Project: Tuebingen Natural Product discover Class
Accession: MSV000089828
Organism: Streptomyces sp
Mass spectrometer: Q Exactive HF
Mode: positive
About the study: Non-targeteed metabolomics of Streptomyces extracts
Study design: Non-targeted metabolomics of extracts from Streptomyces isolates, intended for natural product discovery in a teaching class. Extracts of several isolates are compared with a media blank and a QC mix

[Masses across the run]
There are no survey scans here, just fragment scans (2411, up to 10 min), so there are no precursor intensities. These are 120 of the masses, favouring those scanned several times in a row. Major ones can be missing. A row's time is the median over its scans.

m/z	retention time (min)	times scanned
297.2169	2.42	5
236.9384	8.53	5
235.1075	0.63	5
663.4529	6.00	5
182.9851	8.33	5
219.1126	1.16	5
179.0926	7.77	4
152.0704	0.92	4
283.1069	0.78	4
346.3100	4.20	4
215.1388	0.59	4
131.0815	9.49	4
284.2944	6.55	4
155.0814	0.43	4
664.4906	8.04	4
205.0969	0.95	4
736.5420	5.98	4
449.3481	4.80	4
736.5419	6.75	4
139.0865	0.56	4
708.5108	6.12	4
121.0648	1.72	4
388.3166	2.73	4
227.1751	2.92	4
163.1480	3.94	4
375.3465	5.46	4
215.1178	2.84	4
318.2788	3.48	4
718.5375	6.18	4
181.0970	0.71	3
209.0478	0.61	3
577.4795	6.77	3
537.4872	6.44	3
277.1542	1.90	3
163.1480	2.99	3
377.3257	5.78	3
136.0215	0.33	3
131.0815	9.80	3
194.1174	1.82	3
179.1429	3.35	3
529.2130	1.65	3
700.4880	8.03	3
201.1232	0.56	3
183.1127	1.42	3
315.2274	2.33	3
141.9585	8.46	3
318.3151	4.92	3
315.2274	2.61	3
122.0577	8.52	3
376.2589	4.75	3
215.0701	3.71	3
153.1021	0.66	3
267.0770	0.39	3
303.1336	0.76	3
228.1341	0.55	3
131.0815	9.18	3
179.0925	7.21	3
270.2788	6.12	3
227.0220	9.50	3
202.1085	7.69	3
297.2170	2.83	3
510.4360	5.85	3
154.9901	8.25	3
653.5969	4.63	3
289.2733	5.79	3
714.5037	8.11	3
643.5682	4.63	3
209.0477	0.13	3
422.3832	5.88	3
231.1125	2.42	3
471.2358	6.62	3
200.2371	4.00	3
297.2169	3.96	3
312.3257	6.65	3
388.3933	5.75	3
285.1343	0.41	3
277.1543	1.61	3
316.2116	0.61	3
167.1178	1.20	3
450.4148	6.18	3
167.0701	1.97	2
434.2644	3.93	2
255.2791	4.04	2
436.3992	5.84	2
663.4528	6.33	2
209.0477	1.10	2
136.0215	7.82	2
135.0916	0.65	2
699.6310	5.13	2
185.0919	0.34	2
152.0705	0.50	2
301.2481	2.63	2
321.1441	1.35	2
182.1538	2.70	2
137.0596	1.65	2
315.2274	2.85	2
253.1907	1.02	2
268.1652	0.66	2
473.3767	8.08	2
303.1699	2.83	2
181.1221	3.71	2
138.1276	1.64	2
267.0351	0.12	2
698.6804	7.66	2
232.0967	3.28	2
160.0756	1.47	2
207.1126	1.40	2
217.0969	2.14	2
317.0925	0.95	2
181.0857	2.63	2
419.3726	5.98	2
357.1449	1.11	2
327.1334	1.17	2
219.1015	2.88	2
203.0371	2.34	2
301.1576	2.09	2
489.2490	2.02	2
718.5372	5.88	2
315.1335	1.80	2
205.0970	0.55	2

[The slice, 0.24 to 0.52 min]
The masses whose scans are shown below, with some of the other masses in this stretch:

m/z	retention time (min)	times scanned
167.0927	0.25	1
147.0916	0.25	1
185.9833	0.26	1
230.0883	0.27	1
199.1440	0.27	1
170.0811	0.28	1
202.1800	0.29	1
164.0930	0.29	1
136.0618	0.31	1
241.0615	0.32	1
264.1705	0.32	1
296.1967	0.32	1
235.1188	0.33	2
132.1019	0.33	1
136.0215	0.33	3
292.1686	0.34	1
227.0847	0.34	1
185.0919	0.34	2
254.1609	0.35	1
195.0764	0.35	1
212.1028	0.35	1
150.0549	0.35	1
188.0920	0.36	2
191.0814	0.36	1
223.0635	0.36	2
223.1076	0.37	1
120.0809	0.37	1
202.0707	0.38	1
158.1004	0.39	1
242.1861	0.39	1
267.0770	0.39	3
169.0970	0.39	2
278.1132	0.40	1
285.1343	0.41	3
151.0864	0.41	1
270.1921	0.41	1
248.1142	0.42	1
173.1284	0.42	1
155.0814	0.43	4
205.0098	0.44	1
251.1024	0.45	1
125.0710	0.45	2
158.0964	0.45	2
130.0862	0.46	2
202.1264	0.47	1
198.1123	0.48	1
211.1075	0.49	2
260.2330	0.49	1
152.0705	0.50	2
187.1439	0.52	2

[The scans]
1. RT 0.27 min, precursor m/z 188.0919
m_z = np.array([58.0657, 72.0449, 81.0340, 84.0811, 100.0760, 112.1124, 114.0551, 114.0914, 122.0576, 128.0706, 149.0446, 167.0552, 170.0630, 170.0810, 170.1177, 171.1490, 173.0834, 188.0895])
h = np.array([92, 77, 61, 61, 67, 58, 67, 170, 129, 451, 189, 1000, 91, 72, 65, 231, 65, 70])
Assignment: Ion formula C8H14NO4+; adduct and structure open. This scan alone may not settle the call.

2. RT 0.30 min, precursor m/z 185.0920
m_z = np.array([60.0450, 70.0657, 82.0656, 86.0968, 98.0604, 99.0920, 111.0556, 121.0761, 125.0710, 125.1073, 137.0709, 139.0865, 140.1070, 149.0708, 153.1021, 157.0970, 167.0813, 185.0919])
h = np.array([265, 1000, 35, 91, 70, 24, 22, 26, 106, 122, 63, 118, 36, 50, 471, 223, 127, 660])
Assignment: Fragment formulas: 167.0813 C8H11N2O2+, 157.0970 C7H13N2O2+, 70.0657 C4H8N+, 60.0450 C2H6NO+. Ion formula C8H13N2O3+; adduct and structure open. Estimated probability 1.00. Class: Carboxylic acids and derivatives.
Structure candidates for C8H12N2O3 [M+H]+, most likely first: O=C1NC(CO)C(=O)N2CCCC12: 47%; other: 53%

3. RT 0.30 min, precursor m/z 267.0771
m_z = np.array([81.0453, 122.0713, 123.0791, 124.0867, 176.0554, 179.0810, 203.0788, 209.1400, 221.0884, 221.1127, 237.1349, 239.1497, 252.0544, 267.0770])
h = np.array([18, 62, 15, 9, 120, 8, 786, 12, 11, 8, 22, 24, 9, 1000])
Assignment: Likely formula C10H16N2O3S ([M+Na]+, ion C10H16N2NaO3S+). This ion alone may not settle the call. Estimated probability 0.82.

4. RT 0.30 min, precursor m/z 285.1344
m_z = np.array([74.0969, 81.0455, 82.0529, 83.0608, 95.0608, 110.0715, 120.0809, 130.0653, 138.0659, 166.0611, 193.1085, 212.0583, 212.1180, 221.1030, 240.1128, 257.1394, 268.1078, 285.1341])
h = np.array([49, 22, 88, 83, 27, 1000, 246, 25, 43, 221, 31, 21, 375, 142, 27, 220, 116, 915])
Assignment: Peaks explained: 212.1180 C13H14N3+, 110.0715 C5H8N3+. [M+H]+ of C15H16N4O2; probably CYCLO(-HIS-PHE), O=C1NC(Cc2cnc[nH]2)C(=O)NC1Cc1ccccc1 or a near isomer. Estimated probability 0.71. Class: Carboxylic acids and derivatives.

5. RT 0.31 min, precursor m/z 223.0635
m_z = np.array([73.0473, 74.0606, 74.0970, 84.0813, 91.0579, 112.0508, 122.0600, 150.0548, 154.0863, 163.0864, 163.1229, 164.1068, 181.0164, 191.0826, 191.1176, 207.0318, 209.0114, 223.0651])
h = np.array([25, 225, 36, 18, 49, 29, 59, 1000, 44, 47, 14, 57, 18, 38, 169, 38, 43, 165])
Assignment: Fragments with one fitting formula: 122.0600 C7H8NO+.

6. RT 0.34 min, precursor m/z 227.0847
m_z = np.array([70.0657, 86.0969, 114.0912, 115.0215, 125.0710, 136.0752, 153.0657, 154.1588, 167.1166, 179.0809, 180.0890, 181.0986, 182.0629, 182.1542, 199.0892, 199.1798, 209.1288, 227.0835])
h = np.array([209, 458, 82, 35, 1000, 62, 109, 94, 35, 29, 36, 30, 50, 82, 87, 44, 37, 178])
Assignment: Fragments: 125.0710 C6H9N2O+, 86.0969 C5H12N+. Ion formula probably C10H15N2O2S+. Estimated probability 0.69.

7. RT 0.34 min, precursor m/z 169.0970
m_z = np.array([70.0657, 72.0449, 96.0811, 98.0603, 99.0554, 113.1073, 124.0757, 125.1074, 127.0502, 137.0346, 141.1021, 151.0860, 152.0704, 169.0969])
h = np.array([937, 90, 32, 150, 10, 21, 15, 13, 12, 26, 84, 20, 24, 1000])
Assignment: [M+H]+ of C8H12N2O2, probably Cyclo(-Ala-Pro), CC1N=C(O)C2CCCN2C1=O. Estimated probability 0.71. Class: Carboxylic acids and derivatives.
Structure candidates for C8H12N2O2 [M+H]+, most likely first: Cyclo(-Ala-Pro), CC1N=C(O)C2CCCN2C1=O: 71%; other: 29%

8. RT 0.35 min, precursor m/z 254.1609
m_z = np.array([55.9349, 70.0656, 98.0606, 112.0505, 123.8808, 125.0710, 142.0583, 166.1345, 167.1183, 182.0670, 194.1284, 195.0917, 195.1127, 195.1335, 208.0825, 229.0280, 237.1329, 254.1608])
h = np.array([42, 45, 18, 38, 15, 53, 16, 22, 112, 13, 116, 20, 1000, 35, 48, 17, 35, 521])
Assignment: Fragments: 195.1127 C10H15N2O2+, 194.1284 C10H16N3O+. [M+H]+ of C11H19N5O2; a weak lead is Verpacamide A, NC(N)=NCCCC1NC(=O)C2CCCN2C1=O or something close to it. Estimated probability 0.59. Class: Carboxylic acids and derivatives.

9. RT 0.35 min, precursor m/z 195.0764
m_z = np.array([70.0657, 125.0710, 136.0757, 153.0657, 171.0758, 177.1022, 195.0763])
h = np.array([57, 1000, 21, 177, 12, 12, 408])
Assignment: Fragment formulas: 153.0657 C7H9N2O2+, 125.0710 C6H9N2O+, 70.0657 C4H8N+. [M+H-H2O]+ of C9H12N2O4; a weak lead is O=C(O)CC1NC(=O)C2CCCN2C1=O or something close to it. Estimated probability 0.60.

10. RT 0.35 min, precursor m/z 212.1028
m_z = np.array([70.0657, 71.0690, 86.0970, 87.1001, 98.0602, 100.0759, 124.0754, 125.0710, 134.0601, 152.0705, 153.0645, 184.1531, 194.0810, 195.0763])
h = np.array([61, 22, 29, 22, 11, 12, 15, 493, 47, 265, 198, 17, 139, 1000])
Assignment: Likely formula C9H13N3O3 ([M+H]+, ion C9H14N3O3+). Estimated probability 0.90.
Structure candidates for C9H13N3O3 [M+H]+, most likely first: NC(=O)CC1NC(=O)C2CCCN2C1=O (in silico): 11%; other: 89%

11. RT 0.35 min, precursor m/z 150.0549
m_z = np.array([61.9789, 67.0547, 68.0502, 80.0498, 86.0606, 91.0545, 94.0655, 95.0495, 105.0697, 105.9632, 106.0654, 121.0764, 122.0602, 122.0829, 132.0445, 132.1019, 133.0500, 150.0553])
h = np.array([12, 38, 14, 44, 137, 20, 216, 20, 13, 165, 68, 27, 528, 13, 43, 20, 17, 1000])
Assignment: Ion formula C8H8NO2+; adduct and structure open. Estimated probability 1.00.

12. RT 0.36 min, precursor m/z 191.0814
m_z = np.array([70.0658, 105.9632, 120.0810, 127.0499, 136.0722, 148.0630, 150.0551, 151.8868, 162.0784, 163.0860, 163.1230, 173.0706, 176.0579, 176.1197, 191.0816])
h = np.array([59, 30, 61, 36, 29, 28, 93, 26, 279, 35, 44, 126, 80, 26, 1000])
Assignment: Assigned product ions: 173.0706 C10H9N2O+, 163.0860 C9H11N2O+, 150.0551 C8H8NO2+, 127.0499 C5H7N2O2+, 120.0810 C8H10N+, 70.0658 C4H8N+. Ion formula C10H11N2O2+; adduct and structure open. Estimated probability 0.99.

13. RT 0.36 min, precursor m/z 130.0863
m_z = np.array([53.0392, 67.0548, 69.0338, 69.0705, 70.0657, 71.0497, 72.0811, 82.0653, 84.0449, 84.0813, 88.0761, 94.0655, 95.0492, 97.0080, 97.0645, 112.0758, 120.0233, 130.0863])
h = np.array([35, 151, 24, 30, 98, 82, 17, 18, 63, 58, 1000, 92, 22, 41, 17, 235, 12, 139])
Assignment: Assigned product ions: 112.0758 C6H10NO+, 88.0761 C4H10NO+. Ion formula C6H12NO2+; adduct and structure open. Estimated probability 1.00.

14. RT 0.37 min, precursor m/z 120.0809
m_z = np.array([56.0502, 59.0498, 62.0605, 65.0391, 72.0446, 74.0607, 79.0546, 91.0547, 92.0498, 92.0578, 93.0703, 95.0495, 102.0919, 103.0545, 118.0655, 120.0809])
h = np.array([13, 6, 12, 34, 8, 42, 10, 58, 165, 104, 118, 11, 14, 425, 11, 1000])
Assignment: Ion formula C8H10N+; adduct and structure open. Estimated probability 1.00. Class: Organonitrogen compounds.

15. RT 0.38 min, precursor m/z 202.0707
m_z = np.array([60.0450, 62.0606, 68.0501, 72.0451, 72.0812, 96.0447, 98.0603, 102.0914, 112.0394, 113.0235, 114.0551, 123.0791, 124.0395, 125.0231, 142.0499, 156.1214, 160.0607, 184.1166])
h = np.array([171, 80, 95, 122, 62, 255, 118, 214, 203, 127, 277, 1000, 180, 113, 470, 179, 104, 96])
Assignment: Ion formula C8H12NO5+; adduct and structure open. Estimated probability 0.99.
Structure candidates for C8H13NO6 [M+H-H2O]+, most likely first: CC(=O)NC1C(=O)OC(CO)C(O)C1O: 8%; CC(=O)NC(C=O)C(O)C(=O)C(O)CO (in silico): 3%; other: 89%

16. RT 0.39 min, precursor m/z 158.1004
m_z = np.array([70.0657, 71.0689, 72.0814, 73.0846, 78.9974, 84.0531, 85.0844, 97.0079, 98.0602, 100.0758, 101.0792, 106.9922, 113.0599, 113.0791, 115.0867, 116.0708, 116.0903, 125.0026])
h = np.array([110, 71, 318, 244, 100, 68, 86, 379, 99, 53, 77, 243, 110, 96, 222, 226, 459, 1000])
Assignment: Mass differences fit C2H2O to 116.0903.

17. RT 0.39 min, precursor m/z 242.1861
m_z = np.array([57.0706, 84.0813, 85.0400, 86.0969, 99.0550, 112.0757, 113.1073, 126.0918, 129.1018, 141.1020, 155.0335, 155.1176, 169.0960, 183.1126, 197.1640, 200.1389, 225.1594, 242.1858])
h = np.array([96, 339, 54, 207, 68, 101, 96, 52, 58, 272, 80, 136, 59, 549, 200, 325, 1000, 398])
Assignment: Ion formula probably C12H24N3O2+. Estimated probability 0.84.

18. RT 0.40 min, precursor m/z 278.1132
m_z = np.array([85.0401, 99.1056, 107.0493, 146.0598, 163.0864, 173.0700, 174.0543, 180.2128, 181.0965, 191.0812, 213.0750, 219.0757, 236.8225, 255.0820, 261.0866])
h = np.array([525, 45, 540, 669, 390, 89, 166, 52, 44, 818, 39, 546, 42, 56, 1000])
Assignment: Likely formula C13H15N3O4 ([M+H]+, ion C13H16N3O4+). Estimated probability 0.82. Class: Carboxylic acids and derivatives.
Structure candidates for C13H15N3O4 [M+H]+, most likely first: NC(=O)CC1NC(=O)C(Cc2ccc(O)cc2)NC1=O (in silico): 18%; other: 82%

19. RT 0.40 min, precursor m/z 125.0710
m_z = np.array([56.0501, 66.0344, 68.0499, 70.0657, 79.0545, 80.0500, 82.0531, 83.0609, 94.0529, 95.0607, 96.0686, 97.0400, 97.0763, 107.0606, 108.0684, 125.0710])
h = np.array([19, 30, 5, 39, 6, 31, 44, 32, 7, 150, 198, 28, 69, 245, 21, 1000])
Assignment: Ion formula C6H9N2O+; adduct and structure open. Estimated probability 1.00.

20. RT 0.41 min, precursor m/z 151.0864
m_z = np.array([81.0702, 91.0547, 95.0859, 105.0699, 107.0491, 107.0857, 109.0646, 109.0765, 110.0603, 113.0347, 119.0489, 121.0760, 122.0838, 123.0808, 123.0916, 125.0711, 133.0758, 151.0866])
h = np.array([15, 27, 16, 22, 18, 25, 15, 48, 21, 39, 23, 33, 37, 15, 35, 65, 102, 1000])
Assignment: Ion formula C8H11N2O+; adduct and structure open. Estimated probability 1.00.

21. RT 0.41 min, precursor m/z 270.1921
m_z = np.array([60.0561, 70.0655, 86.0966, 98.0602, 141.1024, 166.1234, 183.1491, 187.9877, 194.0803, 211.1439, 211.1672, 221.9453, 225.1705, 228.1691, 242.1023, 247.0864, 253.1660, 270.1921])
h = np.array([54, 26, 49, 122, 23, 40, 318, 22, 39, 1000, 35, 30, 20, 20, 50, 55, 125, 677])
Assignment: Assigned ions: 253.1660 C12H21N4O2+, 211.1439 C11H19N2O2+, 183.1491 C10H19N2O+, 98.0602 C5H8NO+, 86.0966 C5H12N+. Likely formula C12H23N5O2 ([M+H]+, ion C12H24N5O2+). Estimated probability 0.96. Class: Carboxylic acids and derivatives.
Structure candidates for C12H23N5O2 [M+H]+, most likely first: cyclo(L-Leu-Arg), CC(C)CC1NC(=O)C(CCCNC(=N)N)NC1=O: 44%; CCC(C)C1NC(=O)C(CCCNC(=N)N)NC1=O (in silico): 7%; other: 49%

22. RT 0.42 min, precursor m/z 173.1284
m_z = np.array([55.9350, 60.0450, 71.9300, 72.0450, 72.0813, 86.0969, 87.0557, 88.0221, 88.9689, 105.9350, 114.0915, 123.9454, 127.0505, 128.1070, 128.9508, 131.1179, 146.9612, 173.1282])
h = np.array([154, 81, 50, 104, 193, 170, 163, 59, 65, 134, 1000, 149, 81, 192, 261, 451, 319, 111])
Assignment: Likely formula C8H16N2O2 ([M+H]+, ion C8H17N2O2+). Estimated probability 0.93. Class: Carboxylic acids and derivatives.

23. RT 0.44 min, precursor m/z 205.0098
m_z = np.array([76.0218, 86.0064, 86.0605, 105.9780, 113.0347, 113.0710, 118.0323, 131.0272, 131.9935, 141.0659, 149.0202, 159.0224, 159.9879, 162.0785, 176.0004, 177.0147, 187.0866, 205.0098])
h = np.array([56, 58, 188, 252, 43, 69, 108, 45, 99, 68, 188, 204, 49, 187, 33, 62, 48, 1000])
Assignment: Assigned product ions: 159.0224 C5H7N2O2S+, 105.9780 C2H4NS2+. Ion formula probably C6H9N2O2S2+. Estimated probability 0.69.
Structure candidates for C6H8N2O2S2 [M+H]+, most likely first: 3,4-dithia-7,9-diazabicyclo[4.2.2]decane-8,10-dione, O=C1NC2CSSCC1NC2=O: 53%; other: 47%

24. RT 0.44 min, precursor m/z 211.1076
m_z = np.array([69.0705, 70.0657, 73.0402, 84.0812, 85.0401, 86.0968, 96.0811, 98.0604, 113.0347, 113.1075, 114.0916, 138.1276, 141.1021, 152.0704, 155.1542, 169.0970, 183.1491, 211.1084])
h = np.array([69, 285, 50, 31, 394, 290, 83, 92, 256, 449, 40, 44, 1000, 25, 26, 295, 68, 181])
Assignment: Assigned product ions: 141.1021 C7H13N2O+, 113.1075 C6H13N2+, 85.0401 C3H5N2O+. Ion formula C10H15N2O3+; adduct and structure open. Estimated probability 0.99. Class: Carboxylic acids and derivatives.

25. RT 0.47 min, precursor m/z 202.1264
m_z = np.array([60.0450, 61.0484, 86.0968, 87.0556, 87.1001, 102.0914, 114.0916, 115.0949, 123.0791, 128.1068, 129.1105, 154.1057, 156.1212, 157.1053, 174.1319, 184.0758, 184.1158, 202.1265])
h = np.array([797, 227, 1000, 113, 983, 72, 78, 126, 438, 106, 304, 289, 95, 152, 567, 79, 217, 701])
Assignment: Ion formula C9H17N2O3+; adduct and structure open. What was isolated is the M+1 isotope of that ion.

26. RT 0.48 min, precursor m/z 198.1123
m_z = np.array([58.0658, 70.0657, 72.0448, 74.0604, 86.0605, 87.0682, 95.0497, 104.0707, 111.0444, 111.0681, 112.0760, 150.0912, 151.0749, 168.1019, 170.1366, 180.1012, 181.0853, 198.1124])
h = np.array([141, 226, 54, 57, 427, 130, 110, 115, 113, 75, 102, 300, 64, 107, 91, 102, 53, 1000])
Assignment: Assigned ions: 150.0912 C9H12NO+, 86.0605 C4H8NO+, 70.0657 C4H8N+, 58.0658 C3H8N+. Ion formula C10H16NO3+; adduct and structure open. Estimated probability 0.97.

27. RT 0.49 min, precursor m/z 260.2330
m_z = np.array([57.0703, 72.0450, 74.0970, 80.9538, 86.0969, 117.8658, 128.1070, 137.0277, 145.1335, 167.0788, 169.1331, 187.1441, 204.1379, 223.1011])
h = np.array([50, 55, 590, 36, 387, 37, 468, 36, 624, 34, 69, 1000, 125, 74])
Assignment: Fragments with one fitting formula: 145.1335 C7H17N2O+, 128.1070 C7H14NO+, 86.0969 C5H12N+. Possible markers: 86.0969 (leucine or isoleucine immonium).

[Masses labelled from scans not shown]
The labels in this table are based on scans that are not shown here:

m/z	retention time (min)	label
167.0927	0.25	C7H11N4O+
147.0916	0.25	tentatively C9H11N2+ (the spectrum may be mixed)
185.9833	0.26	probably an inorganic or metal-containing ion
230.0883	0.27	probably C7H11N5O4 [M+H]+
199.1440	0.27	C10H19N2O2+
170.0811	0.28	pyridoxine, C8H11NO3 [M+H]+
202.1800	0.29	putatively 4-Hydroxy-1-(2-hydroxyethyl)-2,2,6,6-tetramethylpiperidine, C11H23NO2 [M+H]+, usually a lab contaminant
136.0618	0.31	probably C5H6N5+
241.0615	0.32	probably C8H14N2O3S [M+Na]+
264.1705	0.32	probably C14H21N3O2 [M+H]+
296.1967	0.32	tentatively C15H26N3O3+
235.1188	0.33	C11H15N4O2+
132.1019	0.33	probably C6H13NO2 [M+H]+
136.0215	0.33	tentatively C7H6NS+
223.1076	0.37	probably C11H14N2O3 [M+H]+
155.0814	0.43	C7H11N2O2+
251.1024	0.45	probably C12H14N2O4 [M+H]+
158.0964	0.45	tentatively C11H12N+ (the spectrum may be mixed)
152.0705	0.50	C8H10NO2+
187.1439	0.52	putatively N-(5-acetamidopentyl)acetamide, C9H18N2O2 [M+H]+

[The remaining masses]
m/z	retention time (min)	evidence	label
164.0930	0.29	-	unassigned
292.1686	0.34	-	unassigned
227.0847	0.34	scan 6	tentatively C10H15N2O2S+
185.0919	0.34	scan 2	C8H13N2O3+
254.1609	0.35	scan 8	tentatively Verpacamide A or an isomer, C11H19N5O2 [M+H]+
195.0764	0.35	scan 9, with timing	tentatively O=C(O)CC1NC(=O)C2CCCN2C1=O or an isomer, C9H12N2O4 [M+H-H2O]+, though it may just be [M+H-NH3]+ of the molecule that gives 212.1028 (C9H13N3O3)
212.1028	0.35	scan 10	probably C9H13N3O3 [M+H]+
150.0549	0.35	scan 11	C8H8NO2+
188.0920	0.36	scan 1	probably C8H14NO4+
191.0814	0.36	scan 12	C10H11N2O2+
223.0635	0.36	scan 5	unassigned
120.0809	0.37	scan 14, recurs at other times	C8H10N+ (perhaps background, or a peak's tail)
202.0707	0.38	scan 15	C8H12NO5+
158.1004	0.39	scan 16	unassigned
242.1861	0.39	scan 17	tentatively C12H24N3O2+
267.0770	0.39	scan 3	probably C10H16N2O3S [M+Na]+
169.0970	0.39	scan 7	likely Cyclo(-Ala-Pro), C8H12N2O2 [M+H]+
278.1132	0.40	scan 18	probably C13H15N3O4 [M+H]+
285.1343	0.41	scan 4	likely CYCLO(-HIS-PHE) or an isomer, C15H16N4O2 [M+H]+
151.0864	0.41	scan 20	C8H11N2O+
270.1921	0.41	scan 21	probably C12H23N5O2 [M+H]+
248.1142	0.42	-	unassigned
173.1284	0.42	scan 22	probably C8H16N2O2 [M+H]+
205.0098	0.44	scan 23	tentatively C6H9N2O2S2+
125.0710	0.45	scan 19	C6H9N2O+
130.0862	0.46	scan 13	C6H12NO2+
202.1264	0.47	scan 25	perhaps an isotope peak of C9H17N2O3+
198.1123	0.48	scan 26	C10H16NO3+
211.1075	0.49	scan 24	C10H15N2O3+
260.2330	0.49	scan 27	unassigned